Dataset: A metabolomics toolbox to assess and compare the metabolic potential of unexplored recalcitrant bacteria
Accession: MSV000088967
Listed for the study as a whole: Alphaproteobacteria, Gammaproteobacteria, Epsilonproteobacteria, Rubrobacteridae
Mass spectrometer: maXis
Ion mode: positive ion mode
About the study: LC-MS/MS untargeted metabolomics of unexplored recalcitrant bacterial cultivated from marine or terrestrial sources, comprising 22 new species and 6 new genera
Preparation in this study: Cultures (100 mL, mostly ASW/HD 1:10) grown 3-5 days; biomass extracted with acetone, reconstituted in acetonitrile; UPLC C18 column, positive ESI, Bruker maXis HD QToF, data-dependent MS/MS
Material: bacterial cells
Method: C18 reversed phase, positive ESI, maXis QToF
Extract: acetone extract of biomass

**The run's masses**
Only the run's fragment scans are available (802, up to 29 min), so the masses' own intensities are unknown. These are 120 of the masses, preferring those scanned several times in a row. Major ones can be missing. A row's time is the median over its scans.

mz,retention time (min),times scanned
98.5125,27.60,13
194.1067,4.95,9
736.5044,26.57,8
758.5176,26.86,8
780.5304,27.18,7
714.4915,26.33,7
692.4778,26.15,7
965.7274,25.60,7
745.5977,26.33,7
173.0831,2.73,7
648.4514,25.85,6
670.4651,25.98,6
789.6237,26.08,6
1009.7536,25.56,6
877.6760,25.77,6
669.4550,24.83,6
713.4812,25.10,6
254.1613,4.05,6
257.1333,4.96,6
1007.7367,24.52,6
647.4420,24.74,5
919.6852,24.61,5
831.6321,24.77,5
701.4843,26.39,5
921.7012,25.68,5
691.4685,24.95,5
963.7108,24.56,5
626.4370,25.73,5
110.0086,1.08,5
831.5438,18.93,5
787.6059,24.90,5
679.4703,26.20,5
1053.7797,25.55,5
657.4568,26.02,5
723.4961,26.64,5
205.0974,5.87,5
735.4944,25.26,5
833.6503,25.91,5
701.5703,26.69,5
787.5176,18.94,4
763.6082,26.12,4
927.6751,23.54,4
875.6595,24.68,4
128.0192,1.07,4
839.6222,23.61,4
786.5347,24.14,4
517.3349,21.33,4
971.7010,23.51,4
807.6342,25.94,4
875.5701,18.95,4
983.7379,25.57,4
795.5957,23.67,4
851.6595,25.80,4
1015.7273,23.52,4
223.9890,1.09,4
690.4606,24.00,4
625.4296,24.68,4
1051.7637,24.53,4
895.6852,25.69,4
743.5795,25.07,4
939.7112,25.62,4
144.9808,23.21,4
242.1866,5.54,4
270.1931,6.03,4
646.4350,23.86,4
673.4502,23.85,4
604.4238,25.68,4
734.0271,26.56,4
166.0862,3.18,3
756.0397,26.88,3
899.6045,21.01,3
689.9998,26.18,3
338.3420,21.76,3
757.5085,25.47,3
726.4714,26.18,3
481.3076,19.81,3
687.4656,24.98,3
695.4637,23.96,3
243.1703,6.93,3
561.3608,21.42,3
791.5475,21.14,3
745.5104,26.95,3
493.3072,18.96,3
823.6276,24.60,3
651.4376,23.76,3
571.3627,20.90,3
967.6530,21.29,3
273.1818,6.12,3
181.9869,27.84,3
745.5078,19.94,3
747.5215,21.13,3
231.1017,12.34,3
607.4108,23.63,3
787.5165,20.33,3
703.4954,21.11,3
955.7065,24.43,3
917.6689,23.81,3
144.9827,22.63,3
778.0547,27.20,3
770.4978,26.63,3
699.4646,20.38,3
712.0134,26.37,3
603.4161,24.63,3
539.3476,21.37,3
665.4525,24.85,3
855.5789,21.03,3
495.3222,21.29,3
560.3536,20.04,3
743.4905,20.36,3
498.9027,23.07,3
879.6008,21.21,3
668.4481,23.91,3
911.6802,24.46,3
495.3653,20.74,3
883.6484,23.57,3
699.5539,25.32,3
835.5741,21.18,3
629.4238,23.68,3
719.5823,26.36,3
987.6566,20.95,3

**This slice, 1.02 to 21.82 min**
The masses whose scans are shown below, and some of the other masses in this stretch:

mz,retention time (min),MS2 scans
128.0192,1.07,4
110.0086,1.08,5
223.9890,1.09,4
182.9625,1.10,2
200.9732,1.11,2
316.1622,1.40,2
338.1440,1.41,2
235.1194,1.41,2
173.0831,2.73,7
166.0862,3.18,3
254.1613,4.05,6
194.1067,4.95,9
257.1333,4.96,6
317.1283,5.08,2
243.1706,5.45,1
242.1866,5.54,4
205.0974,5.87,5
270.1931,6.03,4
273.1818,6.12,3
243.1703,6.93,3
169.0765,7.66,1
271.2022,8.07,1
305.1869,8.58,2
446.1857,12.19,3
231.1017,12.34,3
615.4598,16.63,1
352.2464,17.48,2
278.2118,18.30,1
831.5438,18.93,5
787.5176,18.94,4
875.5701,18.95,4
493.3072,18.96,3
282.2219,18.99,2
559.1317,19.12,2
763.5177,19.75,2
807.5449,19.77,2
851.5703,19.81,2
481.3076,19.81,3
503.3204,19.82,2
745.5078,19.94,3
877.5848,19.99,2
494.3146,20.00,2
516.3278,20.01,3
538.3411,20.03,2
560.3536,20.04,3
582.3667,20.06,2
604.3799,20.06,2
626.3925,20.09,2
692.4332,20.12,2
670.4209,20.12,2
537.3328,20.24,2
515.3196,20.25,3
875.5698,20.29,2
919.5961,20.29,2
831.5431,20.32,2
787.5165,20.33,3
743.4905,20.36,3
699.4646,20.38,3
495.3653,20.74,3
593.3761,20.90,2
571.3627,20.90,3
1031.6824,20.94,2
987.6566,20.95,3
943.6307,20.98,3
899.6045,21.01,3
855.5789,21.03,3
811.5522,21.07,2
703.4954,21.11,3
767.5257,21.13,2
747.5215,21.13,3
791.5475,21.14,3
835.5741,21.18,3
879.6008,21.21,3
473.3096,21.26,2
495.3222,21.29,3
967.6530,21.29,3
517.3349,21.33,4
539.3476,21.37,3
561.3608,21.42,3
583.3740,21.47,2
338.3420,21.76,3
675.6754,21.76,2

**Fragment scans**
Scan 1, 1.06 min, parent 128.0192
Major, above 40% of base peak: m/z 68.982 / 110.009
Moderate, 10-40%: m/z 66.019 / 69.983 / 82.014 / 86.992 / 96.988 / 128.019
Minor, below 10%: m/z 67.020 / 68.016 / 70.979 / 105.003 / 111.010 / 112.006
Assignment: Probably not a sample metabolite as such: magnesium adduct ion, MgC3H6NO3+. Confidence 0.56.

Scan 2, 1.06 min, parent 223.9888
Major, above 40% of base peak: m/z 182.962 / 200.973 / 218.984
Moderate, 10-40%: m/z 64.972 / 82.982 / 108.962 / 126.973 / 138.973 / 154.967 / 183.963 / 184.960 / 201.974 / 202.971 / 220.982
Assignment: Reads as inorganic or metal-containing ion. Confidence 0.80.

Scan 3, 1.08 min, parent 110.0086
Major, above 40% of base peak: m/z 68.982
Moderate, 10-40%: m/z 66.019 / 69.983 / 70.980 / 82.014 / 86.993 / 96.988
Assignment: Probably not a sample metabolite as such: magnesium adduct ion, MgC3H4NO2+. Confidence 0.73.

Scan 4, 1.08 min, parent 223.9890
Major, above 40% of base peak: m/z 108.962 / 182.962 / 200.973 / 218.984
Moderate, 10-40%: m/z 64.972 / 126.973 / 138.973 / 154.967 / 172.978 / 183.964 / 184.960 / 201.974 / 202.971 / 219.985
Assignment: Reads as inorganic or metal-containing ion. Confidence 0.80.

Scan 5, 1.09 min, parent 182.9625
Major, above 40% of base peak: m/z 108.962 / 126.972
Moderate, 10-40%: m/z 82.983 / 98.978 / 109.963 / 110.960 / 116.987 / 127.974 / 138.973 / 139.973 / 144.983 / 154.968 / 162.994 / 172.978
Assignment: Reads as inorganic or metal-containing ion. Confidence 0.80.

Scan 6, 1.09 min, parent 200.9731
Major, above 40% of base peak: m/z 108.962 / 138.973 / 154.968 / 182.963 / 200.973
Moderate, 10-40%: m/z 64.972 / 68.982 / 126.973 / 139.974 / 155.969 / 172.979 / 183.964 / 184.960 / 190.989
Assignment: Reads as inorganic or metal-containing ion. Confidence 0.80.

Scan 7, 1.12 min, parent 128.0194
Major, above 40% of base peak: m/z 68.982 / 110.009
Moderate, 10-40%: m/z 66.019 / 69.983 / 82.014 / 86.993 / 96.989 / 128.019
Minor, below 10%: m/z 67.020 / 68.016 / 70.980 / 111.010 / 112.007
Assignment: Probably not a sample metabolite as such: magnesium adduct ion, MgC3H6NO3+. Confidence 0.56.

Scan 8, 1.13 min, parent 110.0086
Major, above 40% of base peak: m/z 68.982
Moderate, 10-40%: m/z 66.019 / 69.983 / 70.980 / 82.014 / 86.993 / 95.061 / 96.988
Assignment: Probably not a sample metabolite as such: magnesium adduct ion, MgC3H4NO2+. Confidence 0.73.

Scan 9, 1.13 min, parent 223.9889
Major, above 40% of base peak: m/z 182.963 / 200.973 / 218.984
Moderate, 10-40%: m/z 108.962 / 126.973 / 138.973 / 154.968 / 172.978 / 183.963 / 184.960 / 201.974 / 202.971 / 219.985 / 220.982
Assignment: Reads as inorganic or metal-containing ion. Confidence 0.80.

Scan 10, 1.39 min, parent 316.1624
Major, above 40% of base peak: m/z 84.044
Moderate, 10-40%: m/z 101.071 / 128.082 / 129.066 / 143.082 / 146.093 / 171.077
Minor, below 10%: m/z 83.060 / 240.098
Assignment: [M+H]+ of C12H21N5O5; probably N2-Acetyl-glutaminyl-glutamamide, CC(=O)NC(CCC(N)=O)C(=O)NC(CCC(N)=O)C(N)=O or a near isomer. Confidence 0.78.
Annotated peaks:
  240.098 = C10H14N3O4+ loss of C2H8N2O
  171.077 = C7H11N2O3+
  146.093 = C5H12N3O2+
  143.082 = C6H11N2O2+
  129.066 = C5H9N2O2+
  128.082 = C5H10N3O+
  101.071 = C4H9N2O+
  84.044 = C4H6NO+
  83.060 = C4H7N2+

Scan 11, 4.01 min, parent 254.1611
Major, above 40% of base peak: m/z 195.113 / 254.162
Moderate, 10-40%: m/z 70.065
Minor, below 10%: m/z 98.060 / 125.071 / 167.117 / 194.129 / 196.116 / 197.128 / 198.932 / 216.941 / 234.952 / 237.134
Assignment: [M+H]+ of C11H19N5O2; a weak lead is Verpacamide A, NC(N)=NCCCC1NC(=O)C2CCCN2C1=O or something close to it. Confidence 0.58.
Annotated peaks:
  254.162 = C11H20N5O2+ precursor
  237.134 = C11H17N4O2+ loss of NH3
  197.128 = C10H17N2O2+ loss of CH3N3
  195.113 = C10H15N2O2+ loss of CH5N3
  194.129 = C10H16N3O+ loss of CH4N2O
  125.071 = C6H9N2O+
  98.060 = C5H8NO+
  70.065 = C4H8N+

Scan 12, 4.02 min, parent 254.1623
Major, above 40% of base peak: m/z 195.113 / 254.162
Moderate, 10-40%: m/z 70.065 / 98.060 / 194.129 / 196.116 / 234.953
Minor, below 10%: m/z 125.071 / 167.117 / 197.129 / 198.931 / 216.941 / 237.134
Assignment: [M+H]+ of C11H19N5O2; a weak lead is Verpacamide A, NC(N)=NCCCC1NC(=O)C2CCCN2C1=O or something close to it. Confidence 0.58.
Annotated peaks:
  254.162 = C11H20N5O2+ precursor
  237.134 = C11H17N4O2+ loss of NH3
  197.129 = C10H17N2O2+ loss of CH3N3
  195.113 = C10H15N2O2+ loss of CH5N3
  194.129 = C10H16N3O+ loss of CH4N2O
  125.071 = C6H9N2O+
  98.060 = C5H8NO+
  70.065 = C4H8N+

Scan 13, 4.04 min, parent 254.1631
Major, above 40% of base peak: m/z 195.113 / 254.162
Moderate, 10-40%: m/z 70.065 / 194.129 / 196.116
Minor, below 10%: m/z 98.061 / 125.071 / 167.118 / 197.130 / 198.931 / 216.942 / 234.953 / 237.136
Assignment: [M+H]+ of C11H19N5O2; a weak lead is Verpacamide A, NC(N)=NCCCC1NC(=O)C2CCCN2C1=O or something close to it. Confidence 0.58.
Annotated peaks:
  254.162 = C11H20N5O2+ precursor
  237.136 = C11H17N4O2+ loss of NH3
  197.130 = C10H17N2O2+ loss of CH3N3
  195.113 = C10H15N2O2+ loss of CH5N3
  194.129 = C10H16N3O+ loss of CH4N2O
  167.118 = C9H15N2O+ loss of C2H5N3O
  125.071 = C6H9N2O+
  98.061 = C5H8NO+
  70.065 = C4H8N+

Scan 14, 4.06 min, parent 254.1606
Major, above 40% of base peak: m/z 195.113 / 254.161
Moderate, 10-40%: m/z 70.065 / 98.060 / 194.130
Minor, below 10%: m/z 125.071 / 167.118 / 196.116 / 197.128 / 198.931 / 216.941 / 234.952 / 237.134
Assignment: [M+H]+ of C11H19N5O2; a weak lead is Verpacamide A, NC(N)=NCCCC1NC(=O)C2CCCN2C1=O or something close to it. Confidence 0.58.
Annotated peaks:
  254.161 = C11H20N5O2+ precursor
  237.134 = C11H17N4O2+ loss of NH3
  197.128 = C10H17N2O2+ loss of CH3N3
  195.113 = C10H15N2O2+ loss of CH5N3
  194.130 = C10H16N3O+ loss of CH4N2O
  167.118 = C9H15N2O+ loss of C2H5N3O
  125.071 = C6H9N2O+
  98.060 = C5H8NO+
  70.065 = C4H8N+

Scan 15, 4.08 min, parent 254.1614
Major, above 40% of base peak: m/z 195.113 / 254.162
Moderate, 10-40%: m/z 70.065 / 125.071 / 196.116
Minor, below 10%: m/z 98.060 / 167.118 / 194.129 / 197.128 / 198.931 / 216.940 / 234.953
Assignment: [M+H]+ of C11H19N5O2; a weak lead is Verpacamide A, NC(N)=NCCCC1NC(=O)C2CCCN2C1=O or something close to it. Confidence 0.58.
Annotated peaks:
  254.162 = C11H20N5O2+ precursor
  197.128 = C10H17N2O2+ loss of CH3N3
  195.113 = C10H15N2O2+ loss of CH5N3
  194.129 = C10H16N3O+ loss of CH4N2O
  167.118 = C9H15N2O+ loss of C2H5N3O
  125.071 = C6H9N2O+
  98.060 = C5H8NO+
  70.065 = C4H8N+

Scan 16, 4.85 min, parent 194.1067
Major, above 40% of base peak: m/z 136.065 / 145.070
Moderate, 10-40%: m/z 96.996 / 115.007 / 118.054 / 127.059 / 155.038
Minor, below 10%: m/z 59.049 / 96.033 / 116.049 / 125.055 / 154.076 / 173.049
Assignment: By mass alone: 59.049 C3H7O+. Formula: undetermined. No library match.

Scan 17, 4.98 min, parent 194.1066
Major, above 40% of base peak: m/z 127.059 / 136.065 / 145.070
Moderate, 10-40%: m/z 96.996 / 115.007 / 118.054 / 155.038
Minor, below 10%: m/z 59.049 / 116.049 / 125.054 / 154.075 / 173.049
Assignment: By mass alone: 59.049 C3H7O+. Formula: undetermined. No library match.

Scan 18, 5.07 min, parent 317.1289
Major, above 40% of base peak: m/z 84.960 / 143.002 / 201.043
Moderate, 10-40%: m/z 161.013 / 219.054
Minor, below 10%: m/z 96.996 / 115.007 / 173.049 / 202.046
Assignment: Probably not a sample metabolite as such: calcium adduct ion, CaC13H25O6+. Confidence 0.63.

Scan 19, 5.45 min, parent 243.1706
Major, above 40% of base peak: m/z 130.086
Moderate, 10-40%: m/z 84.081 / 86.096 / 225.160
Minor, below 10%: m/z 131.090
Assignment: Ion C12H23N2O3+, likely [M+H]+ of C12H22N2O3; structure open. Confidence 0.93.
Annotated peaks:
  225.160 = C12H21N2O2+ loss of H2O
  130.086 = C6H12NO2+
  86.096 = C5H12N+
  84.081 = C5H10N+
Ranked candidates for C12H22N2O3 [M+H]+:
  10% CCC(C)C(N)C(=O)N1CCCC1C(=O)OC (in silico)
  90% other

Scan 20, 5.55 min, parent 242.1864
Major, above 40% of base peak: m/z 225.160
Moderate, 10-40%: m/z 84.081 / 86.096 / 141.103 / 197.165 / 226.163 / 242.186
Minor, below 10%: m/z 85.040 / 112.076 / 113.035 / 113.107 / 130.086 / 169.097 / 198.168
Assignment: Ion C12H24N3O2+, likely [M+H]+ of C12H23N3O2; structure open. Confidence 0.74.
Annotated peaks:
  242.186 = C12H24N3O2+ precursor
  225.160 = C12H21N2O2+ loss of NH3
  197.165 = C11H21N2O+ loss of CH3NO
  169.097 = C8H13N2O2+ loss of C4H11N
  141.103 = C7H13N2O+
  130.086 = C6H12NO2+
  113.107 = C6H13N2+
  113.035 = C4H5N2O2+
  112.076 = C6H10NO+
  86.096 = C5H12N+
  85.040 = C3H5N2O+
  84.081 = C5H10N+
Ranked candidates for C12H23N3O2 [M+H]+:
  40% 3-(4-aminobutyl)-6-(2-methylpropyl)piperazine-2,5-dione, CC(C)CC1NC(=O)C(CCCCN)NC1=O
  10% 3-(4-aminobutyl)-6-[(2S)-butan-2-yl]piperazine-2,5-dione, CCC(C)C1NC(=O)C(CCCCN)NC1=O (in silico)
  50% other

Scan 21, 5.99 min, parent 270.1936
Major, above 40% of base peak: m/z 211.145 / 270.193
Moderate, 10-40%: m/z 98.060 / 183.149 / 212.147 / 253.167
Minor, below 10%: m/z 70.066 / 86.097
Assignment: [M+H]+ of C12H23N5O2; a weak lead is cyclo(L-Leu-Arg), CC(C)CC1NC(=O)C(CCCNC(=N)N)NC1=O or something close to it. Confidence 0.51.
Annotated peaks:
  270.193 = C12H24N5O2+ precursor
  253.167 = C12H21N4O2+ loss of NH3
  211.145 = C11H19N2O2+ loss of CH5N3
  183.149 = C10H19N2O+ loss of C2H5N3O
  98.060 = C5H8NO+
  86.097 = C5H12N+
  70.066 = C4H8N+
Ranked candidates for C12H23N5O2 [M+H]+:
  36% cyclo(L-Leu-Arg), CC(C)CC1NC(=O)C(CCCNC(=N)N)NC1=O
  8% CCC(C)C1NC(=O)C(CCCNC(=N)N)NC1=O (in silico)
  56% other

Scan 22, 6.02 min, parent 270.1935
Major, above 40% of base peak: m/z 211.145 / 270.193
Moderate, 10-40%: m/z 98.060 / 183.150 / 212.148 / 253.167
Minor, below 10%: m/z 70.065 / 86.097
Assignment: [M+H]+ of C12H23N5O2; a weak lead is cyclo(L-Leu-Arg), CC(C)CC1NC(=O)C(CCCNC(=N)N)NC1=O or something close to it. Confidence 0.51. Class: Carboxylic acids and derivatives.
Annotated peaks:
  270.193 = C12H24N5O2+ precursor
  253.167 = C12H21N4O2+ loss of NH3
  211.145 = C11H19N2O2+ loss of CH5N3
  183.150 = C10H19N2O+ loss of C2H5N3O
  98.060 = C5H8NO+
  86.097 = C5H12N+
  70.065 = C4H8N+
Ranked candidates for C12H23N5O2 [M+H]+:
  36% cyclo(L-Leu-Arg), CC(C)CC1NC(=O)C(CCCNC(=N)N)NC1=O
  8% CCC(C)C1NC(=O)C(CCCNC(=N)N)NC1=O (in silico)
  56% other

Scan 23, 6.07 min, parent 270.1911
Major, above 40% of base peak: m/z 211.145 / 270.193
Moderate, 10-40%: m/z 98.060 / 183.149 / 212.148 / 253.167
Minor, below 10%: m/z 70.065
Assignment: [M+H]+ of C12H23N5O2; a weak lead is cyclo(L-Leu-Arg), CC(C)CC1NC(=O)C(CCCNC(=N)N)NC1=O or something close to it. Confidence 0.51.
Annotated peaks:
  270.193 = C12H24N5O2+ precursor
  253.167 = C12H21N4O2+ loss of NH3
  211.145 = C11H19N2O2+ loss of CH5N3
  183.149 = C10H19N2O+ loss of C2H5N3O
  98.060 = C5H8NO+
  70.065 = C4H8N+
Ranked candidates for C12H23N5O2 [M+H]+:
  36% cyclo(L-Leu-Arg), CC(C)CC1NC(=O)C(CCCNC(=N)N)NC1=O
  8% CCC(C)C1NC(=O)C(CCCNC(=N)N)NC1=O (in silico)
  56% other

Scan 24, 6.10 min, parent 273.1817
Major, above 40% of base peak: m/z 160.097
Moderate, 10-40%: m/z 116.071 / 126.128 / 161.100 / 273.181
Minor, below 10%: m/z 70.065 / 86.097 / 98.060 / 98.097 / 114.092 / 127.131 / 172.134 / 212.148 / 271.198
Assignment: Tentative composition C13H25N2O4+. This scan alone may not settle the call. Confidence 0.72.
Annotated peaks:
  273.181 = C13H25N2O4+ precursor
  172.134 = C9H18NO2+
  160.097 = C7H14NO3+
  126.128 = C8H16N+
  116.071 = C5H10NO2+
  114.092 = C6H12NO+
  98.097 = C6H12N+
  98.060 = C5H8NO+
  86.097 = C5H12N+
  70.065 = C4H8N+

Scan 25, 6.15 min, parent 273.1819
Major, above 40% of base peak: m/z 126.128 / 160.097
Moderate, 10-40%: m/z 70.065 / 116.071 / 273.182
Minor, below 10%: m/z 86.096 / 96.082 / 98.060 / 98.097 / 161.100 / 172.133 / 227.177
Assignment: Tentative composition C13H25N2O4+. This scan alone may not settle the call. Confidence 0.70.
Annotated peaks:
  273.182 = C13H25N2O4+ precursor
  172.133 = C9H18NO2+
  160.097 = C7H14NO3+
  126.128 = C8H16N+
  116.071 = C5H10NO2+
  98.097 = C6H12N+
  98.060 = C5H8NO+
  96.082 = C6H10N+
  86.096 = C5H12N+
  70.065 = C4H8N+

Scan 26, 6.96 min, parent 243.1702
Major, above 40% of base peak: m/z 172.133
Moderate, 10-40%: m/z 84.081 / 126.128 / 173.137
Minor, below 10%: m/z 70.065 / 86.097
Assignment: Ion C12H23N2O3+, likely [M+H]+ of C12H22N2O3; structure open. Confidence 0.91. Class: Carboxylic acids and derivatives.
Annotated peaks:
  172.133 = C9H18NO2+ loss of C3H5NO
  126.128 = C8H16N+
  86.097 = C5H12N+
  84.081 = C5H10N+
  70.065 = C4H8N+

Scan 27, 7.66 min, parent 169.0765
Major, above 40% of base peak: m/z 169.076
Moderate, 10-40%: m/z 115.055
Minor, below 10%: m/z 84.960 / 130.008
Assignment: Ion C11H9N2+, likely [M+H]+ of C11H8N2; structure open. Confidence 0.97.
Annotated peaks:
  169.076 = C11H9N2+ precursor
  115.055 = C9H7+ loss of C2H2N2
Ranked candidates for C11H8N2 [M+H]+:
  18% Norharman, c1ccc2c(c1)[nH]c1cnccc12
  82% other

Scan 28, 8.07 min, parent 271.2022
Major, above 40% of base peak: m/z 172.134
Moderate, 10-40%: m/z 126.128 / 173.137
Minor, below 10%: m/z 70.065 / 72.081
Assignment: Ion C14H27N2O3+, likely [M+H]+ of C14H26N2O3; structure open. Confidence 0.98.
Annotated peaks:
  172.134 = C9H18NO2+ loss of C5H9NO
  126.128 = C8H16N+
  72.081 = C4H10N+
  70.065 = C4H8N+

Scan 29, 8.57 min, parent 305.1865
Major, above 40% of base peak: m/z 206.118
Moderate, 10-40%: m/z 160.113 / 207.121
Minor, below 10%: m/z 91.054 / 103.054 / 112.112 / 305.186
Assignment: Ion C17H25N2O3+, likely [M+H]+ of C17H24N2O3; structure open. Confidence 1.00.
Annotated peaks:
  305.186 = C17H25N2O3+ precursor
  206.118 = C12H16NO2+ loss of C5H9NO
  160.113 = C11H14N+
  112.112 = C7H14N+
  103.054 = C8H7+
  91.054 = C7H7+

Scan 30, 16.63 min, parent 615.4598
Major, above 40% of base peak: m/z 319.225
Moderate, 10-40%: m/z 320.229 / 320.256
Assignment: The ion is C36H64NaO6+. Confidence 0.96.

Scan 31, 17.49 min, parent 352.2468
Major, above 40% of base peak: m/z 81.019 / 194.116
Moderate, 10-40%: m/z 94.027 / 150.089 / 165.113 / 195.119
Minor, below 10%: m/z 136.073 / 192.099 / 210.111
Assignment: Ion C18H35NNaO4+, likely [M+Na]+ of C18H35NO4; structure open. Confidence 0.77.
Annotated peaks:
  210.111 = C9H17NNaO3+
  194.116 = C9H17NNaO2+
  192.099 = C9H15NNaO2+
  165.113 = C7H17O4+
  150.089 = C7H13NNaO+
  136.073 = C6H11NNaO+
  94.027 = C3H5NNaO+
Ranked candidates for C18H35NO4 [M+Na]+:
  19% CCCCCCCCC1OOC(CCCCCCCC(N)=O)O1 (in silico)
  81% other

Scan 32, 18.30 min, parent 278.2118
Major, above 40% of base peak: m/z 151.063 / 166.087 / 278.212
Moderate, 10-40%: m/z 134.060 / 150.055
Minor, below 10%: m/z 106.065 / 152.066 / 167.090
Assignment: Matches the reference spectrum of 2-Ethylhexyl 4-(dimethylamino)benzoate. Formula C17H27NO2, ion [M+H]+, structure CCCCC(CC)COC(=O)c1ccc(N(C)C)cc1. Ambiguous: Terbucarb (CNC(=O)Oc1c(C(C)(C)C)cc(C)cc1C(C)(C)C) fits too.
Annotated peaks:
  278.212 = C17H28NO2+ precursor
  166.087 = C9H12NO2+
  151.063 = C8H9NO2+•
  150.055 = C8H8NO2+
  134.060 = C8H8NO+
  106.065 = C7H8N+

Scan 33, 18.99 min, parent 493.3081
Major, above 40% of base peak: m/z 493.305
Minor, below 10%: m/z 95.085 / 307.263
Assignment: Tentative composition C30H41N2O4+. Confidence 0.78.
Annotated peaks:
  493.305 = C30H41N2O4+ precursor
  307.263 = C20H35O2+
  95.085 = C7H11+

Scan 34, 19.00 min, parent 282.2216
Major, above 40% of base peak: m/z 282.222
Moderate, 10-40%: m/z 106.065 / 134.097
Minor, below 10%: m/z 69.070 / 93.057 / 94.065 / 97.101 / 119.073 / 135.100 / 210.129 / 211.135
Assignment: [M+H]+ of C20H27N; best candidate, uncertain: N-phenyl-4-(2,4,4-trimethylpentan-2-yl)aniline, CC(C)(C)CC(C)(C)c1ccc(Nc2ccccc2)cc1. Confidence 0.54.
Annotated peaks:
  282.222 = C20H28N+ precursor
  210.129 = C15H16N+ loss of C5H12
  134.097 = C9H12N+
  106.065 = C7H8N+
  97.101 = C7H13+
  94.065 = C6H8N+
  93.057 = C6H7N+•
  69.070 = C5H9+
Ranked candidates for C20H27N [M+H]+:
  54% N-phenyl-4-(2,4,4-trimethylpentan-2-yl)aniline, CC(C)(C)CC(C)(C)c1ccc(Nc2ccccc2)cc1
  10% DBDPA, CC(C)(C)c1ccc(Nc2ccc(C(C)(C)C)cc2)cc1
  6% 4-(2-methylheptan-2-yl)-N-phenylaniline, CCCCCC(C)(C)c1ccc(Nc2ccccc2)cc1
  30% other

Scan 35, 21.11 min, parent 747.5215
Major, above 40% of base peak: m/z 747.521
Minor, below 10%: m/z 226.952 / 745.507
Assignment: Tentative composition C38H76NaO12+. Another ion of the same compound would help confirm this.

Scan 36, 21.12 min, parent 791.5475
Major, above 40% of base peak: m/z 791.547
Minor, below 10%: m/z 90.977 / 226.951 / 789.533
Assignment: Tentative composition C40H80NaO13+. Another ion of the same compound would help confirm this.

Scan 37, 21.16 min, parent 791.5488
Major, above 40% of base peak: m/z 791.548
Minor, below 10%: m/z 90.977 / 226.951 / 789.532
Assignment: Tentative composition C40H80NaO13+. Another ion of the same compound would help confirm this.

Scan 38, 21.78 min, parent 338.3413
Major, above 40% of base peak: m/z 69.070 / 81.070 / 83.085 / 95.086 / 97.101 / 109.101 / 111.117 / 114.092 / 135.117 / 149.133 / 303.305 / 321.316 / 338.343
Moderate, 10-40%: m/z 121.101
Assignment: The ion is C22H44NO+. Confidence 1.00.
Annotated peaks:
  338.343 = C22H44NO+ precursor
  321.316 = C22H41O+ loss of NH3
  303.305 = C22H39+ loss of H2O + NH3
  149.133 = C11H17+
  135.117 = C10H15+
  121.101 = C9H13+
  114.092 = C6H12NO+
  111.117 = C8H15+
  109.101 = C8H13+
  97.101 = C7H13+
  95.086 = C7H11+
  83.085 = C6H11+
  81.070 = C6H9+
  69.070 = C5H9+

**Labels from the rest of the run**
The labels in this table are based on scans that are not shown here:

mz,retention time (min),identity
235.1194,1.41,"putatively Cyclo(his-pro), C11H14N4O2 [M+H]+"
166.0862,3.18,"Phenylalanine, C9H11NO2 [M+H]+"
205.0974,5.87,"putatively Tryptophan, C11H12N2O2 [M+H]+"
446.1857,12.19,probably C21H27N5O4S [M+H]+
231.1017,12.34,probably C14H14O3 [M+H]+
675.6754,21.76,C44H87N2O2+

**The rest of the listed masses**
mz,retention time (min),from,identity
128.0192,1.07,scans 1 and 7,probably a magnesium adduct ion
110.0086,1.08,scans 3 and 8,probably a magnesium adduct ion
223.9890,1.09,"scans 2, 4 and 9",probably an inorganic or metal-containing ion
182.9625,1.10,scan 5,probably an inorganic or metal-containing ion
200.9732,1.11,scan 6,probably an inorganic or metal-containing ion
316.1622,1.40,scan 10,"likely N2-Acetyl-glutaminyl-glutamamide or an isomer, C12H21N5O5 [M+H]+"
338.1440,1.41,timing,probably [M+Na]+ of the molecule that gives 316.1622 (likely N2-Acetyl-glutaminyl-glutamamide or an isomer)
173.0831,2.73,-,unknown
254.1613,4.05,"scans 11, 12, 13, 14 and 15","tentatively Verpacamide A or an isomer, C11H19N5O2 [M+H]+"
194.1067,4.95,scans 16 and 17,unknown
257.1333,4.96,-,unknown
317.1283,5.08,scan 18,probably a calcium adduct ion
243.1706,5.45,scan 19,probably C12H22N2O3 [M+H]+
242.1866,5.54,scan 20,probably C12H23N3O2 [M+H]+
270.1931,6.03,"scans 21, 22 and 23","tentatively cyclo(L-Leu-Arg) or an isomer, C12H23N5O2 [M+H]+"
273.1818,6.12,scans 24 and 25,tentatively C13H25N2O4+
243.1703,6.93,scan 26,probably C12H22N2O3 [M+H]+
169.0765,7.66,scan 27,probably C11H8N2 [M+H]+
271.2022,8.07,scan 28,probably C14H26N2O3 [M+H]+
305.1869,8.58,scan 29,probably C17H24N2O3 [M+H]+
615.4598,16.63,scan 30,C36H64NaO6+
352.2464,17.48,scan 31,probably C18H35NO4 [M+Na]+
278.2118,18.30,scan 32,"putatively 2-Ethylhexyl 4-(dimethylamino)benzoate or an isomer, C17H27NO2 [M+H]+"
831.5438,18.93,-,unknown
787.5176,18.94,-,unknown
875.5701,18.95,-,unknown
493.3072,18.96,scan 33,tentatively C30H41N2O4+
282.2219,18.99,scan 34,"tentatively N-phenyl-4-(2,4,4-trimethylpentan-2-yl)aniline, C20H27N [M+H]+, usually a lab contaminant"
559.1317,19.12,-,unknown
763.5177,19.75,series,"probably an ethoxylated polymer, one of a series with steps of C2H4O"
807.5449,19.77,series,"probably an ethoxylated polymer, one of a series with steps of C2H4O"
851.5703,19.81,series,"probably an ethoxylated polymer, one of a series with steps of C2H4O"
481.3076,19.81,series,"probably an ethoxylated polymer, one of a series with steps of C2H4O"
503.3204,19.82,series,"probably an ethoxylated polymer, one of a series with steps of C2H4O"
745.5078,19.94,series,"probably an ethoxylated polymer, one of a series with steps of C2H4O"
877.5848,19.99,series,"probably an ethoxylated polymer, one of a series with steps of C2H4O"
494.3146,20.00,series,"probably an ethoxylated polymer, one of a series with steps of C2H4O"
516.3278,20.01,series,"probably an ethoxylated polymer, one of a series with steps of C2H4O"
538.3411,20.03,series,"probably an ethoxylated polymer, one of a series with steps of C2H4O"
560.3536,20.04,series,"probably an ethoxylated polymer, one of a series with steps of C2H4O"
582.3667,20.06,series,"probably an ethoxylated polymer, one of a series with steps of C2H4O"
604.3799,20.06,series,"probably an ethoxylated polymer, one of a series with steps of C2H4O"
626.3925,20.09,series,"probably an ethoxylated polymer, one of a series with steps of C2H4O"
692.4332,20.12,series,"probably an ethoxylated polymer, one of a series with steps of C2H4O"
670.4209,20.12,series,"probably an ethoxylated polymer, one of a series with steps of C2H4O"
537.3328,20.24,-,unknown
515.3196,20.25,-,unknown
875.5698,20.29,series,"probably an ethoxylated polymer, one of a series with steps of C2H4O"
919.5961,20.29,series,"probably an ethoxylated polymer, one of a series with steps of C2H4O"
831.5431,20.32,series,"probably an ethoxylated polymer, one of a series with steps of C2H4O"
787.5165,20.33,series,"probably an ethoxylated polymer, one of a series with steps of C2H4O"
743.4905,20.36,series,"probably an ethoxylated polymer, one of a series with steps of C2H4O"
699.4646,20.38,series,"probably an ethoxylated polymer, one of a series with steps of C2H4O"
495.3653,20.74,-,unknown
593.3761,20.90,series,"probably an ethoxylated polymer, one of a series with steps of C2H4O"
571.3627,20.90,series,"probably an ethoxylated polymer, one of a series with steps of C2H4O"
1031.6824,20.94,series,"probably an ethoxylated polymer, one of a series with steps of C2H4O"
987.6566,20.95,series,"probably an ethoxylated polymer, one of a series with steps of C2H4O"
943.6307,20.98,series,"probably an ethoxylated polymer, one of a series with steps of C2H4O"
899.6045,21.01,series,"probably an ethoxylated polymer, one of a series with steps of C2H4O"
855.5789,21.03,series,"probably an ethoxylated polymer, one of a series with steps of C2H4O"
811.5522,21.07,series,"probably an ethoxylated polymer, one of a series with steps of C2H4O"
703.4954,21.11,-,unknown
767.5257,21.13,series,"probably an ethoxylated polymer, one of a series with steps of C2H4O"
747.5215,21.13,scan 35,tentatively C38H76NaO12+
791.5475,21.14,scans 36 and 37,tentatively C40H80NaO13+
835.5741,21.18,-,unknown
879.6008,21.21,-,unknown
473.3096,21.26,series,"probably an ethoxylated polymer, one of a series with steps of C2H4O"
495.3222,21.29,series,"probably an ethoxylated polymer, one of a series with steps of C2H4O"
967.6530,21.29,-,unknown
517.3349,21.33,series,"probably an ethoxylated polymer, one of a series with steps of C2H4O"
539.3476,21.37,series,"probably an ethoxylated polymer, one of a series with steps of C2H4O"
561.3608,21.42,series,"probably an ethoxylated polymer, one of a series with steps of C2H4O"
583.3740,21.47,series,"probably an ethoxylated polymer, one of a series with steps of C2H4O"
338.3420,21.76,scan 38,C22H44NO+

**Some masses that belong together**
- At 1.40 min, 2 masses probably come from one molecule, likely N2-Acetyl-glutaminyl-glutamamide or an isomer (C12H21N5O5): 316.1622 [M+H]+ and 338.1440 [M+Na]+.